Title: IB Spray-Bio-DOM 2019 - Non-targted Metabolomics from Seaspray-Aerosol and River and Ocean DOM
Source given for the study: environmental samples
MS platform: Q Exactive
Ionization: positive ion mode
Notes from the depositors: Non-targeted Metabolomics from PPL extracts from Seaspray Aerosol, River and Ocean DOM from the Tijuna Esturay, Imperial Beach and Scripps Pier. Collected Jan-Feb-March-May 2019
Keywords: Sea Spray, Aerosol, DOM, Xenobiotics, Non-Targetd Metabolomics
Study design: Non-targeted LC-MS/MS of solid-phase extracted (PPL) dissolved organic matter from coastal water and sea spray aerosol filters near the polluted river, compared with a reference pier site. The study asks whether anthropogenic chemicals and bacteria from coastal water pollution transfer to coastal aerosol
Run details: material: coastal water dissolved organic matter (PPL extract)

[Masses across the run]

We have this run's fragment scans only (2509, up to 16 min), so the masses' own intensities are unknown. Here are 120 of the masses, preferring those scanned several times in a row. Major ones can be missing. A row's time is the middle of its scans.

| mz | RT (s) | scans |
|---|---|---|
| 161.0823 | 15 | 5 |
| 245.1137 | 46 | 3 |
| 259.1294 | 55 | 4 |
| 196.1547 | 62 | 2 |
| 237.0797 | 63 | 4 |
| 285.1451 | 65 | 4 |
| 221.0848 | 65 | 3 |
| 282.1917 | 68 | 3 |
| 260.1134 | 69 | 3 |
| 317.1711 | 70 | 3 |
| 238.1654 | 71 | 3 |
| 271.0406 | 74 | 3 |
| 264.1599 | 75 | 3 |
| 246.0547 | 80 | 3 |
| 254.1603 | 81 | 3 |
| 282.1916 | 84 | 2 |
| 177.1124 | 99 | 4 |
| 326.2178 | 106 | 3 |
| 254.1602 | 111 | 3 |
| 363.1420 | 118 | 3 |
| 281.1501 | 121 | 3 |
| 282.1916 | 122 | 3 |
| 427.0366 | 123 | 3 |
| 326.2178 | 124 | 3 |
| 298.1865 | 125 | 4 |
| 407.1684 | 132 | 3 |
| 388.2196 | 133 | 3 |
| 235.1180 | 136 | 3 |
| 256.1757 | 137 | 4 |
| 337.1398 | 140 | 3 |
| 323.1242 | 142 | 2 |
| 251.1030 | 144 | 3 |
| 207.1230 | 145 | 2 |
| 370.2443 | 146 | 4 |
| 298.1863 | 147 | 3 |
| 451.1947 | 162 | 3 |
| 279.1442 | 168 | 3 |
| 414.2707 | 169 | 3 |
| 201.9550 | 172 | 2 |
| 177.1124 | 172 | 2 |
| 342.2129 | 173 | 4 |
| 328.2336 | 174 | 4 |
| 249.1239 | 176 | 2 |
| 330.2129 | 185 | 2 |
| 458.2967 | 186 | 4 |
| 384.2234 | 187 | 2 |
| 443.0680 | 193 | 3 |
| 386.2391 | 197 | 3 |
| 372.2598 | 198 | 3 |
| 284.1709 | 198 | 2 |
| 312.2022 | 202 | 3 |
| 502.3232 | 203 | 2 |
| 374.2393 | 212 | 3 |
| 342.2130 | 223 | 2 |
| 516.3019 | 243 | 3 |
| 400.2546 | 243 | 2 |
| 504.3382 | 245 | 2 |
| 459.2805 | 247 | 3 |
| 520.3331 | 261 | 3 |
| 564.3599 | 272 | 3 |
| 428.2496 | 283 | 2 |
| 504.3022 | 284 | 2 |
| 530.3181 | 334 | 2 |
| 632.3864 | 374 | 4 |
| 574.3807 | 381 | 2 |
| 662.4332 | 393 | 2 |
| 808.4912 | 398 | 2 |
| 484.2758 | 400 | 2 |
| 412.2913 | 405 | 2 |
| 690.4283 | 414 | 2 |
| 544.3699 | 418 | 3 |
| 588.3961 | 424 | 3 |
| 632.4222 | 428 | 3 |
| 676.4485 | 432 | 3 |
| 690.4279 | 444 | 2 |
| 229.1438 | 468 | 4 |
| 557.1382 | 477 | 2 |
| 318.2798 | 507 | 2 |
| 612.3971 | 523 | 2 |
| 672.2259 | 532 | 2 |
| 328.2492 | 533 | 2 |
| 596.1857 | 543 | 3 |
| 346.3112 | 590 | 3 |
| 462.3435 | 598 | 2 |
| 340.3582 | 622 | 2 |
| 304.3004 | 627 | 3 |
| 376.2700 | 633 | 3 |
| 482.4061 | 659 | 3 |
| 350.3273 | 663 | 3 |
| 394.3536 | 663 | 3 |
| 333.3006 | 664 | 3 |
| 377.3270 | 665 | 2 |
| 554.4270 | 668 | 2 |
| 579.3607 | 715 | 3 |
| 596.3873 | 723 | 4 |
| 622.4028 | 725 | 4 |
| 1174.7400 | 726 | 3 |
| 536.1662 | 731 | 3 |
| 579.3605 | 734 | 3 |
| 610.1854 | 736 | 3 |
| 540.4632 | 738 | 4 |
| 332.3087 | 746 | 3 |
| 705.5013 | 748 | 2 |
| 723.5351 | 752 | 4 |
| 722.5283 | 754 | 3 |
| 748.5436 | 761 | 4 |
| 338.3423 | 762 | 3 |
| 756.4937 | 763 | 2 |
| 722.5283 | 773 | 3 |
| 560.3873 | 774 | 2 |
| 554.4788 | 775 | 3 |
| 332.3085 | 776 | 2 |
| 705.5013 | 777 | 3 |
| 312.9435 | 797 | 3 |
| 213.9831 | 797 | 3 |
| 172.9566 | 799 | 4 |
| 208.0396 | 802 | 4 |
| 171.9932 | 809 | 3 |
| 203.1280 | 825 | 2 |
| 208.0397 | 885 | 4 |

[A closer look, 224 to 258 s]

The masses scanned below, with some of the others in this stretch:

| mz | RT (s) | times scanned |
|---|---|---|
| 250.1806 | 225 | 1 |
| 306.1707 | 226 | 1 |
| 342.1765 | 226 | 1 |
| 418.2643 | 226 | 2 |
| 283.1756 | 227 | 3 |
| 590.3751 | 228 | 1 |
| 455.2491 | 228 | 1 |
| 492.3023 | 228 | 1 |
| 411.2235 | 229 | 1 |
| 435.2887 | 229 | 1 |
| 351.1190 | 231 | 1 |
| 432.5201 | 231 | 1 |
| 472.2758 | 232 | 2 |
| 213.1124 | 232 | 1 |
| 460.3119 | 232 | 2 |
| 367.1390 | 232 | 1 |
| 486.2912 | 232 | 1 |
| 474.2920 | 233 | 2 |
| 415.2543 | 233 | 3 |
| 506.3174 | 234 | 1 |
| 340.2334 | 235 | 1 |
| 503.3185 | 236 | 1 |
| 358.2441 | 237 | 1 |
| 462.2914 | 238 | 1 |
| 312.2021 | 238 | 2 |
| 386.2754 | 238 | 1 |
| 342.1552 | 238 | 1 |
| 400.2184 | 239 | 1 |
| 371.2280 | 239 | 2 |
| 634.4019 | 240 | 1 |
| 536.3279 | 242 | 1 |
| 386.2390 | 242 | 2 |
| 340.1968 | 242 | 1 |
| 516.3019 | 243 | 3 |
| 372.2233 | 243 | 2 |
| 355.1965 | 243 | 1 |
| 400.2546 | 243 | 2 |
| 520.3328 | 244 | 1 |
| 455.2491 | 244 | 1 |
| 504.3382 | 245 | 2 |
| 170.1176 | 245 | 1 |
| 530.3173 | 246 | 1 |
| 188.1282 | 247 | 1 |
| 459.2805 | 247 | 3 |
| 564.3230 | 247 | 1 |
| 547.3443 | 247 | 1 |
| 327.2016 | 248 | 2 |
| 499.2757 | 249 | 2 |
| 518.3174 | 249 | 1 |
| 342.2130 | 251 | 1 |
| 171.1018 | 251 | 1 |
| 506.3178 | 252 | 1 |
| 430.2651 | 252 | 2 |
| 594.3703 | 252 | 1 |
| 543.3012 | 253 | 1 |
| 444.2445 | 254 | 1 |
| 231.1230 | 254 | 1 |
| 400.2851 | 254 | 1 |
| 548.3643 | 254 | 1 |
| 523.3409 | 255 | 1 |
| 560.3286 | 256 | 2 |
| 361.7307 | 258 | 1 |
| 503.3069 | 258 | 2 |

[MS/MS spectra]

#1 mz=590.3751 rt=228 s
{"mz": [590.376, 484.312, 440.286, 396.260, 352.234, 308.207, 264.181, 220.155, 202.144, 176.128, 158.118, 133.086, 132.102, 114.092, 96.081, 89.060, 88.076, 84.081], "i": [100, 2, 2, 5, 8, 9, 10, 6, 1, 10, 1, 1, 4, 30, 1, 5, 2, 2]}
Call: Best ion formula, uncertain: C26H56NO13+. Confidence 0.53.
Possible structures for C26H55NO13 [M+H]+ (probability):
- OCCOCCOCCOCCOCCOCCNCCOCCOCCOCCOCCOCCOCCO 0.06
- NCCOCCOCCOCCOCCOCCOCCOCCOCCOCCOCCOCCOCCO 0.05
- something else 0.89
Peak assignments:
- 84.081: C5H10N+
- 88.076: C4H10NO+
- 89.060: C4H9O2+
- 114.092: C6H12NO+
- 132.102: C6H14NO2+
- 158.118: C8H16NO2+
- 176.128: C8H18NO3+
- 220.155: C10H22NO4+
- 264.181: C12H26NO5+
- 308.207: C14H30NO6+
- 352.234: C16H34NO7+
- 396.260: C18H38NO8+ (C8H18O5 lost)
- 440.286: C20H42NO9+ (C6H14O4 lost)
- 484.312: C22H46NO10+ (C4H10O3 lost)
- 590.376: C26H56NO13+ (precursor)

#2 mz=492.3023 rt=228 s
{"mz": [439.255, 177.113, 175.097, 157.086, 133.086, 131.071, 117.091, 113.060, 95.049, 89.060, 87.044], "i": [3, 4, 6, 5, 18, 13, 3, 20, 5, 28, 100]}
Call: Tentatively OCCOCCOCCOCCOCCOOCCOCCOCCOCCOCCO or a related isomer (C20H42O12, [M+NH4]+). Confidence 0.52. Class: Organooxygen compounds.
Possible structures for C20H42O12 [M+NH4]+ (probability):
- OCCOCCOCCOCCOCCOOCCOCCOCCOCCOCCO 0.20
- something else 0.80
Peak assignments:
- 87.044: C4H7O2+
- 89.060: C4H9O2+
- 95.049: C6H7O+
- 113.060: C6H9O2+
- 131.071: C6H11O3+
- 157.086: C8H13O3+
- 175.097: C8H15O4+
- 177.113: C8H17O4+

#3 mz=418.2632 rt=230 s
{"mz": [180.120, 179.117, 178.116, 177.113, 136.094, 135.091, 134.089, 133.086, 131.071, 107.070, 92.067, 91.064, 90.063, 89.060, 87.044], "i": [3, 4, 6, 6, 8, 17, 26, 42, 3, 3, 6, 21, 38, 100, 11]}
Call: Fragments with one fitting formula: 89.060 C4H9O2+, 87.044 C4H7O2+.

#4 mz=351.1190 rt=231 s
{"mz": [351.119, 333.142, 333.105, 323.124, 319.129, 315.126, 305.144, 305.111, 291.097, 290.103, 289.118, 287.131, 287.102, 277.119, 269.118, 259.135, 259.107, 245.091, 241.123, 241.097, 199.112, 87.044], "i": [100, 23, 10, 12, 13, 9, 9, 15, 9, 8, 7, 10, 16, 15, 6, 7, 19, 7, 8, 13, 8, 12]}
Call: Best ion formula, uncertain: C16H19N2O7+.

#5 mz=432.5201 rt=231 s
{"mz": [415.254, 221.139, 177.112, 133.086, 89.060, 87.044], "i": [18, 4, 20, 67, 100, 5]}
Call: Fragments with one fitting formula: 89.060 C4H9O2+, 87.044 C4H7O2+.

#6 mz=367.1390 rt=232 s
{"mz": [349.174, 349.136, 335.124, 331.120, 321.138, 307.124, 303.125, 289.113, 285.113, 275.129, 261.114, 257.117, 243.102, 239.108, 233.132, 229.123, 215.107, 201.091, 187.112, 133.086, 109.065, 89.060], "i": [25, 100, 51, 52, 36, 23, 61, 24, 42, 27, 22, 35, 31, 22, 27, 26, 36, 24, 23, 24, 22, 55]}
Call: Likely formula C18H22O8 ([M+H]+, ion C18H23O8+). Confidence 0.93.
Peak assignments:
- 89.060: C4H9O2+
- 109.065: C7H9O+
- 187.112: C13H15O+ (C5H8O7 lost)
- 201.091: C13H13O2+ (C5H10O6 lost)
- 215.107: C14H15O2+ (C4H8O6 lost)
- 229.123: C15H17O2+ (C3H6O6 lost)
- 239.108: C16H15O2+
- 243.102: C15H15O3+ (C3H8O5 lost)
- 257.117: C16H17O3+ (C2H6O5 lost)
- 285.113: C17H17O4+

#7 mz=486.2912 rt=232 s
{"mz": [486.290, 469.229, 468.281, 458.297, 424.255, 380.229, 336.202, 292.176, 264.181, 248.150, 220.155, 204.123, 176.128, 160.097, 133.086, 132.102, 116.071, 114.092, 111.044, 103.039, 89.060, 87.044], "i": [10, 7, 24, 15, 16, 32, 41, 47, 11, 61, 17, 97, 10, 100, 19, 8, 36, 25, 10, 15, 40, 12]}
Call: Best ion formula, uncertain: C21H44NO11+. Confidence 0.68.
Possible structures for C21H43NO11 [M+H]+ (probability):
- O=CN(CCOCCOCCOCCOCCO)CCOCCOCCOCCOCCO (in silico) 0.10
- O=CN(CCOCCOCCOCCO)CCOCCOCCOCCOCCOCCO (in silico) 0.03
- something else 0.87
Peak assignments:
- 87.044: C4H7O2+
- 89.060: C4H9O2+
- 103.039: C4H7O3+
- 111.044: C6H7O2+
- 114.092: C6H12NO+
- 116.071: C5H10NO2+
- 132.102: C6H14NO2+
- 160.097: C7H14NO3+
- 176.128: C8H18NO3+
- 204.123: C9H18NO4+
- 220.155: C10H22NO4+
- 248.150: C11H22NO5+
- 264.181: C12H26NO5+
- 292.176: C13H26NO6+ (C8H18O5 lost)
- 336.202: C15H30NO7+ (C6H14O4 lost)
- 380.229: C17H34NO8+ (C4H10O3 lost)
- 424.255: C19H38NO9+ (C2H6O2 lost)
- 458.297: C20H44NO10+ (CO lost)
- 468.281: C21H42NO10+ (H2O lost)
- 486.290: C21H44NO11+ (precursor)

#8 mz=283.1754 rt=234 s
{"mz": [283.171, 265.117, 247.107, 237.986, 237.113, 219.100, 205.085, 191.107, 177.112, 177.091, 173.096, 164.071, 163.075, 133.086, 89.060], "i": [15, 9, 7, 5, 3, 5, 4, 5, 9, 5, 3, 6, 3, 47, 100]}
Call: [M+H]+ of C12H26O7; best candidate, uncertain: Hexaethylene glycol, OCCOCCOCCOCCOCCOCCO. Confidence 0.68. Class: Organooxygen compounds.
Possible structures for C12H26O7 [M+H]+ (probability):
- Hexaethylene glycol, OCCOCCOCCOCCOCCOCCO 0.68
- something else 0.32
Peak assignments:
- 89.060: C4H9O2+ (C8H18O5 lost)
- 177.112: C8H17O4+ (C4H10O3 lost)

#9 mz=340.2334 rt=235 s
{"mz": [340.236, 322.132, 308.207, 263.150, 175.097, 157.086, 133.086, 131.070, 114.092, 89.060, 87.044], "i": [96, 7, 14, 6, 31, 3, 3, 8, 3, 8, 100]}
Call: Neutral losses: CH4O to 308.207. Fragments with one fitting formula: 131.070 C6H11O3+, 89.060 C4H9O2+, 87.044 C4H7O2+. Candidate ion formulas, none certain: C15H34NO7+, score 0.46.

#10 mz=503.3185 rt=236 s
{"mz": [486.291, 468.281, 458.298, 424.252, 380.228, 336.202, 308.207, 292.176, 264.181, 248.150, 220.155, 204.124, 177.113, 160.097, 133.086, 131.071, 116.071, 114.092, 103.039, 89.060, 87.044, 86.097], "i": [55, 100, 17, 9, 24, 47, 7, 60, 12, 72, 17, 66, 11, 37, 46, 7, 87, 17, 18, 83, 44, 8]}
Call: Likely formula C21H43NO11 ([M+NH4]+, ion C21H47N2O11+). Confidence 0.79.
Peak assignments:
- 86.097: C5H12N+
- 87.044: C4H7O2+
- 89.060: C4H9O2+
- 103.039: C4H7O3+
- 114.092: C6H12NO+
- 116.071: C5H10NO2+
- 131.071: C6H11O3+
- 160.097: C7H14NO3+
- 177.113: C8H17O4+
- 204.124: C9H18NO4+
- 220.155: C10H22NO4+
- 248.150: C11H22NO5+
- 264.181: C12H26NO5+
- 308.207: C14H30NO6+ (C7H17NO5 lost)
- 458.298: C20H44NO10+ (CH3NO lost)
- 468.281: C21H42NO10+ (H2O + NH3 lost)
- 486.291: C21H44NO11+ (NH3 lost)

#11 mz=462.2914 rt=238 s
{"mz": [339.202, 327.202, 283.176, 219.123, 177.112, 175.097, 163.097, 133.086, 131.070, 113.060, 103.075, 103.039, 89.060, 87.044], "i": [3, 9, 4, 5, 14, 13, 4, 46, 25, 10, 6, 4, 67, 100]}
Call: Tentatively OCCOCCOCCOCCOCCOCCOCCOCCOCCOCO or a related isomer (C19H40O11, [M+NH4]+). Confidence 0.51.
Peak assignments:
- 87.044: C4H7O2+
- 89.060: C4H9O2+
- 103.075: C5H11O2+
- 113.060: C6H9O2+
- 131.070: C6H11O3+
- 175.097: C8H15O4+
- 177.112: C8H17O4+
- 219.123: C10H19O5+
- 327.202: C14H31O8+ (C5H13NO3 lost)

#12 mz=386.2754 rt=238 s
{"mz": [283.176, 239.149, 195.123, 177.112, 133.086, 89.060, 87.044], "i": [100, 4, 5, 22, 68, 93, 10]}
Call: Best ion formula, uncertain: C17H40NO8+. Confidence 0.57.
Peak assignments:
- 87.044: C4H7O2+
- 89.060: C4H9O2+
- 177.112: C8H17O4+
- 195.123: C8H19O5+ (C9H21NO3 lost)
- 239.149: C10H23O6+ (C7H17NO2 lost)
- 283.176: C12H27O7+ (C5H13NO lost)

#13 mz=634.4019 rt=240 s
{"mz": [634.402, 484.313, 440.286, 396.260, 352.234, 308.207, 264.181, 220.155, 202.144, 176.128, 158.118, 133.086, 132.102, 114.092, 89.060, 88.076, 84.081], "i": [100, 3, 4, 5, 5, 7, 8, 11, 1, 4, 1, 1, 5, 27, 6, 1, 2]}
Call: Best ion formula, uncertain: C28H60NO14+. Confidence 0.59.
Possible structures for C28H59NO14 [M+H]+ (probability):
- NCCOCCOCCOCCOCCOCCOCCOCCOCCOCCOCCOCCOCCOCCO 0.06
- OCCOCCOCCOCCOCCOCCOCCNCCOCCOCCOCCOCCOCCOCCO 0.06
- OCCOCCOCCOCCOCCOCCNCCOCCOCCOCCOCCOCCOCCOCCO 0.05
- something else 0.83
Peak assignments:
- 84.081: C5H10N+
- 88.076: C4H10NO+
- 89.060: C4H9O2+
- 114.092: C6H12NO+
- 132.102: C6H14NO2+
- 176.128: C8H18NO3+
- 202.144: C10H20NO3+
- 220.155: C10H22NO4+
- 264.181: C12H26NO5+
- 308.207: C14H30NO6+
- 352.234: C16H34NO7+
- 396.260: C18H38NO8+
- 440.286: C20H42NO9+ (C8H18O5 lost)
- 484.313: C22H46NO10+ (C6H14O4 lost)
- 634.402: C28H60NO14+ (precursor)

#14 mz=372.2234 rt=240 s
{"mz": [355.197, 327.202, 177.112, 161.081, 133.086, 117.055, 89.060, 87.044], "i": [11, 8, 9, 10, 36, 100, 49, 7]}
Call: [M+NH4]+ of C15H30O9, probably COC(=O)COCCOCCOCCOCCOCCOCCO. Confidence 0.73. Class: Carboxylic acids and derivatives.
Possible structures for C15H30O9 [M+NH4]+ (probability):
- COC(=O)COCCOCCOCCOCCOCCOCCO 0.73
- O=C(O)CCOCCOCCOCCOCCOCCOCCO 0.05
- something else 0.22
Peak assignments:
- 87.044: C4H7O2+
- 89.060: C4H9O2+
- 117.055: C5H9O3+
- 161.081: C7H13O4+
- 177.112: C8H17O4+ (C7H17NO5 lost)
- 327.202: C14H31O8+ (CH3NO lost)
- 355.197: C15H31O9+ (NH3 lost)

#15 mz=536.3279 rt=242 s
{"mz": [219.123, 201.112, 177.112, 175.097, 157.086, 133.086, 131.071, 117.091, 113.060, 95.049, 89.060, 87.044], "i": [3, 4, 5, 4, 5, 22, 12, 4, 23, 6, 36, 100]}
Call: Likely formula C22H46O13 ([M+NH4]+, ion C22H50NO13+). Confidence 0.84. Class: Organooxygen compounds.
Peak assignments:
- 87.044: C4H7O2+
- 89.060: C4H9O2+
- 95.049: C6H7O+
- 113.060: C6H9O2+
- 131.071: C6H11O3+
- 157.086: C8H13O3+
- 175.097: C8H15O4+
- 177.112: C8H17O4+

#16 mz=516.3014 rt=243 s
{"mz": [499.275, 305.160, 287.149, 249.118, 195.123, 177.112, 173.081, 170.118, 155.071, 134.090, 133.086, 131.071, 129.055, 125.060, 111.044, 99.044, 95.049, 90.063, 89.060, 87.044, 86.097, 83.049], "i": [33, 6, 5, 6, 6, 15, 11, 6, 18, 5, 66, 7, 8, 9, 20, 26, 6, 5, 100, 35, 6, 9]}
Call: Best ion formula, uncertain: C22H46NO12+. Confidence 0.69.
Possible structures for C22H42O12 [M+NH4]+ (probability):
- OCCOCCOCCOCCOC1COC2C(OCCOCCOCCOCCO)COC12 0.28
- O=C(CCCCC(=O)OCCOCCOCCOCCO)OCCOCCOCCOCCO 0.06
- OCCOCCOCCOCCOCCOC1COC2C(OCCOCCOCCO)COC12 (in silico) 0.03
- something else 0.63
Peak assignments:
- 83.049: C5H7O+
- 87.044: C4H7O2+
- 89.060: C4H9O2+
- 95.049: C6H7O+
- 99.044: C5H7O2+
- 111.044: C6H7O2+
- 125.060: C7H9O2+
- 129.055: C6H9O3+
- 131.071: C6H11O3+
- 155.071: C8H11O3+
- 170.118: C9H16NO2+
- 173.081: C8H13O4+
- 177.112: C8H17O4+
- 195.123: C8H19O5+
- 499.275: C22H43O12+ (NH3 lost)

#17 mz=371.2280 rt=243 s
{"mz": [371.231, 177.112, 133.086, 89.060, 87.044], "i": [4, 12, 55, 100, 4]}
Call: [M+H]+ of C16H34O9; best candidate, uncertain: Octaethylene glycol, OCCOCCOCCOCCOCCOCCOCCOCCO. Confidence 0.70.
Possible structures for C16H34O9 [M+H]+ (probability):
- Octaethylene glycol, OCCOCCOCCOCCOCCOCCOCCOCCO 0.70
- something else 0.30
Peak assignments:
- 87.044: C4H7O2+
- 89.060: C4H9O2+
- 177.112: C8H17O4+ (C8H18O5 lost)
- 371.231: C16H35O9+ (precursor)

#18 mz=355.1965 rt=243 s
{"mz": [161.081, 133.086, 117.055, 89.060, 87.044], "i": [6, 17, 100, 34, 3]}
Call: Comes out with scan 14, and the two masses fit one molecule, C15H30O9, as [M+NH4]+ there and [M+H]+ here. [M+H]+ of C15H30O9; best candidate, uncertain: COC(=O)COCCOCCOCCOCCOCCOCCO. Confidence 0.62.
Possible structures for C15H30O9 [M+H]+ (probability):
- COC(=O)COCCOCCOCCOCCOCCOCCO 0.62
- something else 0.38
Peak assignments:
- 89.060: C4H9O2+
- 117.055: C5H9O3+
- 161.081: C7H13O4+ (C8H18O5 lost)

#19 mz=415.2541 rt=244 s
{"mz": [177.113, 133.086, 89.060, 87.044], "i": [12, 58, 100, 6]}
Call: Formula C18H38O10, ion [M+H]+. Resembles Nonaethylene glycol (OCCOCCOCCOCCOCCOCCOCCOCCOCCO) but not peak for peak; possibly an isomer.
Peak assignments:
- 87.044: C4H7O2+
- 89.060: C4H9O2+
- 177.113: C8H17O4+

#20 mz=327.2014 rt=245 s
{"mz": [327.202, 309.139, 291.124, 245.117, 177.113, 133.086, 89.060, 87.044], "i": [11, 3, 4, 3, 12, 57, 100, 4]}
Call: Tentatively heptaethylene glycol, OCCOCCOCCOCCOCCOCCOCCO or a related isomer (C14H30O8, [M+H]+). Confidence 0.70.
Possible structures for C14H30O8 [M+H]+ (probability):
- heptaethylene glycol, OCCOCCOCCOCCOCCOCCOCCO 0.14
- something else 0.86
Peak assignments:
- 89.060: C4H9O2+
- 177.113: C8H17O4+ (C6H14O4 lost)
- 327.202: C14H31O8+ (precursor)

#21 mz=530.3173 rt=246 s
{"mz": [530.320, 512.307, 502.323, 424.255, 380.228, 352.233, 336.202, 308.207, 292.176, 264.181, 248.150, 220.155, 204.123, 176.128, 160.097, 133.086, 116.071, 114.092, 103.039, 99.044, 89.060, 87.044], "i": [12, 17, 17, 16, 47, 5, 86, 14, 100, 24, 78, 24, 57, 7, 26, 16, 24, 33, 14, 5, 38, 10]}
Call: Best ion formula, uncertain: C23H48NO12+. Confidence 0.64.
Peak assignments:
- 87.044: C4H7O2+
- 89.060: C4H9O2+
- 99.044: C5H7O2+
- 103.039: C4H7O3+
- 114.092: C6H12NO+
- 116.071: C5H10NO2+
- 160.097: C7H14NO3+
- 176.128: C8H18NO3+
- 204.123: C9H18NO4+
- 220.155: C10H22NO4+
- 248.150: C11H22NO5+
- 264.181: C12H26NO5+
- 292.176: C13H26NO6+
- 308.207: C14H30NO6+
- 336.202: C15H30NO7+ (C8H18O5 lost)
- 352.233: C16H34NO7+ (C7H14O5 lost)
- 380.228: C17H34NO8+ (C6H14O4 lost)
- 424.255: C19H38NO9+ (C4H10O3 lost)
- 502.323: C22H48NO11+ (CO lost)
- 512.307: C23H46NO11+ (H2O lost)
- 530.320: C23H48NO12+ (precursor)

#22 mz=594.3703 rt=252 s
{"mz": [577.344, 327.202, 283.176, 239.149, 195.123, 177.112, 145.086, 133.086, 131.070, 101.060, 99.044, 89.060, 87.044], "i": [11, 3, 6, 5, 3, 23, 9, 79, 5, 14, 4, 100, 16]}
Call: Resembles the [M+NH4]+ spectrum of dodecaethylene glycol (OCCOCCOCCOCCOCCOCCOCCOCCOCCOCCOCCOCCO, m/z 564.3590); the precursor differs by +CH2O. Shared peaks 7, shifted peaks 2. Formula C25H52O14, [M+NH4]+. Treat the relationship as a lead only.
Peak assignments:
- 87.044: C4H7O2+
- 89.060: C4H9O2+
- 131.070: C6H11O3+
- 177.112: C8H17O4+
- 577.344: C25H53O14+ (NH3 lost)

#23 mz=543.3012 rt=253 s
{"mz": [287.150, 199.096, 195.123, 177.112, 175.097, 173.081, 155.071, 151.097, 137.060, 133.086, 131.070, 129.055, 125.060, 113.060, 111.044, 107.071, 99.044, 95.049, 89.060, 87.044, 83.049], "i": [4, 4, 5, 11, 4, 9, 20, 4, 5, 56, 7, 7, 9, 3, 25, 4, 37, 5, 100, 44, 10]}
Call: The ion is C24H47O13+. Confidence 0.97.
Peak assignments:
- 83.049: C5H7O+
- 87.044: C4H7O2+
- 89.060: C4H9O2+
- 95.049: C6H7O+
- 99.044: C5H7O2+
- 111.044: C6H7O2+
- 125.060: C7H9O2+
- 129.055: C6H9O3+
- 131.070: C6H11O3+
- 137.060: C8H9O2+
- 155.071: C8H11O3+
- 173.081: C8H13O4+
- 177.112: C8H17O4+
- 195.123: C8H19O5+
- 199.096: C10H15O4+
- 287.150: C14H23O6+

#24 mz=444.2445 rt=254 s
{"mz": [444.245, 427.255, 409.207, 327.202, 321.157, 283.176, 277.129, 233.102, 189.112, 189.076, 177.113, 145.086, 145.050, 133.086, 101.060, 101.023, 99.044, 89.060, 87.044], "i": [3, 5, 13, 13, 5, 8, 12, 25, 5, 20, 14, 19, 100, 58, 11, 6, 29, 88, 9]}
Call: Likely formula C18H34O11 ([M+NH4]+, ion C18H38NO11+). Confidence 0.99.
Possible structures for C18H34O11 [M+NH4]+ (probability):
- O=C(O)CCC(=O)OCCOCCOCCOCCOCCOCCOCCO (in silico) 0.15
- something else 0.85
Peak assignments:
- 87.044: C4H7O2+
- 89.060: C4H9O2+
- 99.044: C5H7O2+
- 101.023: C4H5O3+
- 101.060: C5H9O2+
- 145.050: C6H9O4+
- 145.086: C7H13O3+
- 177.113: C8H17O4+
- 189.076: C8H13O5+
- 189.112: C9H17O4+
- 233.102: C10H17O6+
- 283.176: C12H27O7+ (C6H11NO4 lost)
- 327.202: C14H31O8+ (C4H7NO3 lost)
- 409.207: C18H33O10+ (H2O + NH3 lost)
- 444.245: C18H38NO11+ (precursor)

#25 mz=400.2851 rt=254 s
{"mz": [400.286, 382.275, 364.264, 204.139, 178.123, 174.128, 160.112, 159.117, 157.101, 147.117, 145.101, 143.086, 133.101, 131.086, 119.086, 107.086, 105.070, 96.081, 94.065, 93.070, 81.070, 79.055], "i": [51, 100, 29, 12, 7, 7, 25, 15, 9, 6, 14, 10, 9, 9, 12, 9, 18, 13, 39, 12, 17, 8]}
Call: Likely formula C25H37NO3 ([M+H]+, ion C25H38NO3+). Confidence 0.83.
Peak assignments:
- 79.055: C6H7+
- 81.070: C6H9+
- 93.070: C7H9+
- 94.065: C6H8N+
- 96.081: C6H10N+
- 105.070: C8H9+
- 107.086: C8H11+
- 119.086: C9H11+
- 131.086: C10H11+
- 143.086: C11H11+
- 145.101: C11H13+
- 147.117: C11H15+
- 157.101: C12H13+
- 159.117: C12H15+
- 160.112: C11H14N+
- 174.128: C12H16N+
- 178.123: C11H16NO+
- 204.139: C13H18NO+ (C12H20O2 lost)
- 364.264: C25H34NO+ (2 H2O lost)
- 382.275: C25H36NO2+ (H2O lost)
- 400.286: C25H38NO3+ (precursor)

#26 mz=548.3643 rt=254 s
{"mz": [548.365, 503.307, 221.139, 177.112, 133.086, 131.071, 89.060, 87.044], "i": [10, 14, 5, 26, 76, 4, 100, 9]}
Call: Likely formula C24H50O12 ([M+NH4]+, ion C24H54NO12+). Confidence 0.95. Class: Organooxygen compounds.
Possible structures for C24H50O12 [M+NH4]+ (probability):
- CCOCCOCCOCCOCCOCCOCCOCCOCCOCCOCCOCCO (in silico) 0.13
- something else 0.87
Peak assignments:
- 87.044: C4H7O2+
- 89.060: C4H9O2+
- 177.112: C8H17O4+
- 221.139: C10H21O5+
- 503.307: C22H47O12+ (C2H7N lost)
- 548.365: C24H54NO12+ (precursor)

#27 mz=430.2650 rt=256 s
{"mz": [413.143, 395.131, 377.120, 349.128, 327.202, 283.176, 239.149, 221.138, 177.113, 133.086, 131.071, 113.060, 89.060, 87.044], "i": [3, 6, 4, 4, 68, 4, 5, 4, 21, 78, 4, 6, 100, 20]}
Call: Likely formula C18H36O10 ([M+NH4]+, ion C18H40NO10+). Confidence 0.95. Class: Organooxygen compounds.
Possible structures for C18H36O10 [M+NH4]+ (probability):
- COC(=O)CCOCCOCCOCCOCCOCCOCCOCCO 0.10
- O=C(O)CCCOCCOCCOCCOCCOCCOCCOCCO (in silico) 0.06
- CC(=O)C(O)COCCOCCOCCOCCOCCOCCOCCO (in silico) 0.03
- something else 0.81
Peak assignments:
- 87.044: C4H7O2+
- 89.060: C4H9O2+
- 113.060: C6H9O2+
- 177.113: C8H17O4+
- 239.149: C10H23O6+ (C8H17NO4 lost)
- 327.202: C14H31O8+ (C4H9NO2 lost)

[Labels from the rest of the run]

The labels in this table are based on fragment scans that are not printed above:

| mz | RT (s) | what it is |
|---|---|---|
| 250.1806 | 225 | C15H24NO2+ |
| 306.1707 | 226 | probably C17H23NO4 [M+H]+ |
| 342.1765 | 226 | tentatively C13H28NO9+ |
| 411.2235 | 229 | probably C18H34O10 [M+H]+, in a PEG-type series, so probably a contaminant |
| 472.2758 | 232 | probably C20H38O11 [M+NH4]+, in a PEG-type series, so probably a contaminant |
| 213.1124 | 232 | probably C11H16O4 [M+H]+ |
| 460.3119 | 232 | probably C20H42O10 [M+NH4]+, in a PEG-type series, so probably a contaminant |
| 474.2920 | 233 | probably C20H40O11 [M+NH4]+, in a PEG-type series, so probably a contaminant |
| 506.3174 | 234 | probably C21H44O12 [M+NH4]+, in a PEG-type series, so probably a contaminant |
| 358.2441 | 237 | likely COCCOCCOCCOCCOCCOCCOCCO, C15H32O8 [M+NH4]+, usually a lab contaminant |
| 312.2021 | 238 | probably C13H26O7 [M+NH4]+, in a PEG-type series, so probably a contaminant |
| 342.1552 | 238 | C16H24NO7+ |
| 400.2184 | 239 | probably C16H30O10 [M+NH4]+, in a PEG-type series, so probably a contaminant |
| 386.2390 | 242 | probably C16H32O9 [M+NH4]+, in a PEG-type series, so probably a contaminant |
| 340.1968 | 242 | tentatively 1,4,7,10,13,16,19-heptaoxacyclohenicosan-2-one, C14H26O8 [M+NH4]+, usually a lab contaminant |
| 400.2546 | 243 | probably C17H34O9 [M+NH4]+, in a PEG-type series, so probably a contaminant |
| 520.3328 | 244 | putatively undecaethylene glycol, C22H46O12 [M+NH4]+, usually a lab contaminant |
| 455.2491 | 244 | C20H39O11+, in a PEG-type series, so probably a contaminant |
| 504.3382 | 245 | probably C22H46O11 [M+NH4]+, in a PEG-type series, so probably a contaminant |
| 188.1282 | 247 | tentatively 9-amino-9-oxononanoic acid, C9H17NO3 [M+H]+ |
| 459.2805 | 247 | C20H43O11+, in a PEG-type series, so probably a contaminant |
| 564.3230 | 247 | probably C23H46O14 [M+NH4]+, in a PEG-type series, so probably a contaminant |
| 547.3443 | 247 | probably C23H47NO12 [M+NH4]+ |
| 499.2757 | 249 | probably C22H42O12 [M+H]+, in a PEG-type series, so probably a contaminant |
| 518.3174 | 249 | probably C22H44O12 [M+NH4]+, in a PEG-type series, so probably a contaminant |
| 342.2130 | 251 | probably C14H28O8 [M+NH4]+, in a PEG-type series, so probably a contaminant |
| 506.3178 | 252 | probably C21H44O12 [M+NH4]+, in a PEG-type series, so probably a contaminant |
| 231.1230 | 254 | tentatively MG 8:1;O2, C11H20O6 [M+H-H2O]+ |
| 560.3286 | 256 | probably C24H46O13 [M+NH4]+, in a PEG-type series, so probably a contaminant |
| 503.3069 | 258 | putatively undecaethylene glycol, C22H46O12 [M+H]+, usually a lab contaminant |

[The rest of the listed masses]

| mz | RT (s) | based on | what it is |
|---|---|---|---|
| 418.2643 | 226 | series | likely a PEG-type polymer or detergent, in a series with steps of C2H4O |
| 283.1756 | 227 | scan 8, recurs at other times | tentatively Hexaethylene glycol, C12H26O7 [M+H]+, usually a lab contaminant (perhaps background, or a peak's tail) |
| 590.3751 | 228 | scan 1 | tentatively C26H56NO13+, in a PEG-type series, so probably a contaminant |
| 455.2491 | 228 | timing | probably [M+H]+ of the molecule that gives 472.2758 (C20H38O11), in a PEG-type series, so probably a contaminant |
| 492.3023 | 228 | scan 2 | tentatively OCCOCCOCCOCCOCCOOCCOCCOCCOCCOCCO or an isomer, C20H42O12 [M+NH4]+, usually a lab contaminant |
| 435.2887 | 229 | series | likely a PEG-type polymer or detergent, in a series with steps of C2H4O |
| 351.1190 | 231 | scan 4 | tentatively C16H19N2O7+ |
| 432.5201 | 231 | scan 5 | unknown |
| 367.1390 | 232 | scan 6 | probably C18H22O8 [M+H]+ |
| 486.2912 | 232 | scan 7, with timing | probably [M+H]+ of the molecule that gives 503.3185 (C21H43NO11) |
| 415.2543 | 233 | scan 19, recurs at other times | tentatively Nonaethylene glycol or an isomer, C18H38O10 [M+H]+, usually a lab contaminant (perhaps background, or a peak's tail) |
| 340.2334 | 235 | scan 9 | unknown |
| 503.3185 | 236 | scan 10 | probably C21H43NO11 [M+NH4]+ |
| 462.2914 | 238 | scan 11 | tentatively OCCOCCOCCOCCOCCOCCOCCOCCOCCOCO or an isomer, C19H40O11 [M+NH4]+, usually a lab contaminant |
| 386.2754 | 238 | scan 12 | tentatively C17H40NO8+ |
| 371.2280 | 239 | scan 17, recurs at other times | tentatively Octaethylene glycol, C16H34O9 [M+H]+, usually a lab contaminant (perhaps background, or a peak's tail) |
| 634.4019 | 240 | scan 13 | tentatively C28H60NO14+, in a PEG-type series, so probably a contaminant |
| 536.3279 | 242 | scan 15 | probably C22H46O13 [M+NH4]+, in a PEG-type series, so probably a contaminant |
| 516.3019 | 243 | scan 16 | tentatively C22H46NO12+, in a PEG-type series, so probably a contaminant |
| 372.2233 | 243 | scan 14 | likely COC(=O)COCCOCCOCCOCCOCCOCCO, C15H30O9 [M+NH4]+, usually a lab contaminant |
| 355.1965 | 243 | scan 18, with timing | probably [M+H]+ of the molecule that gives 372.2233 (likely COC(=O)COCCOCCOCCOCCOCCOCCO), usually a lab contaminant |
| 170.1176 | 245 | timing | probably [M+H-H2O]+ of the molecule that gives 188.1282 (tentatively 9-amino-9-oxononanoic acid) |
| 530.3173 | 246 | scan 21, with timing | probably [M+H]+ of the molecule that gives 547.3443 (C23H47NO12) |
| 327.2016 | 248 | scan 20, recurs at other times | tentatively heptaethylene glycol or an isomer, C14H30O8 [M+H]+, usually a lab contaminant (perhaps background, or a peak's tail) |
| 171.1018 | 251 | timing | probably [M+H-NH3]+ of the molecule that gives 188.1282 (tentatively 9-amino-9-oxononanoic acid) |
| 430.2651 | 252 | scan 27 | probably C18H36O10 [M+NH4]+, in a PEG-type series, so probably a contaminant |
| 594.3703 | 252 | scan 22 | probably C25H52O14 [M+NH4]+, in a PEG-type series, so probably a contaminant |
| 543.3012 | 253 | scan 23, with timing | probably [M+H]+ of the molecule that gives 560.3286 (C24H46O13), in a PEG-type series, so probably a contaminant |
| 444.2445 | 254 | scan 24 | probably C18H34O11 [M+NH4]+, in a PEG-type series, so probably a contaminant |
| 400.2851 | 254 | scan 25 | probably C25H37NO3 [M+H]+ |
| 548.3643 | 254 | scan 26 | probably C24H50O12 [M+NH4]+, in a PEG-type series, so probably a contaminant |
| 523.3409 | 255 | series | likely a PEG-type polymer or detergent, in a series with steps of C2H4O |
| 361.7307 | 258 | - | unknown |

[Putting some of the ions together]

- At 232 s, 2 masses probably come from one molecule, C20H38O11, in a PEG-type series, so probably a contaminant: 472.2758 [M+NH4]+ and 455.2491 [M+H]+.
- At 236 s, 2 masses probably come from one molecule, C21H43NO11: 503.3185 [M+NH4]+ and 486.2912 [M+H]+.
- At 243 s, 2 masses probably come from one molecule, likely COC(=O)COCCOCCOCCOCCOCCOCCO (C15H30O9), usually a lab contaminant: 372.2233 [M+NH4]+ and 355.1965 [M+H]+.
- At 247 s, 3 masses probably come from one molecule, tentatively 9-amino-9-oxononanoic acid (C9H17NO3): 188.1282 [M+H]+, 170.1176 [M+H-H2O]+ and 171.1018 [M+H-NH3]+.
- At 247 s, 2 masses probably come from one molecule, C23H47NO12: 547.3443 [M+NH4]+ and 530.3173 [M+H]+.
- At 256 s, 2 masses probably come from one molecule, C24H46O13, in a PEG-type series, so probably a contaminant: 560.3286 [M+NH4]+ and 543.3012 [M+H]+.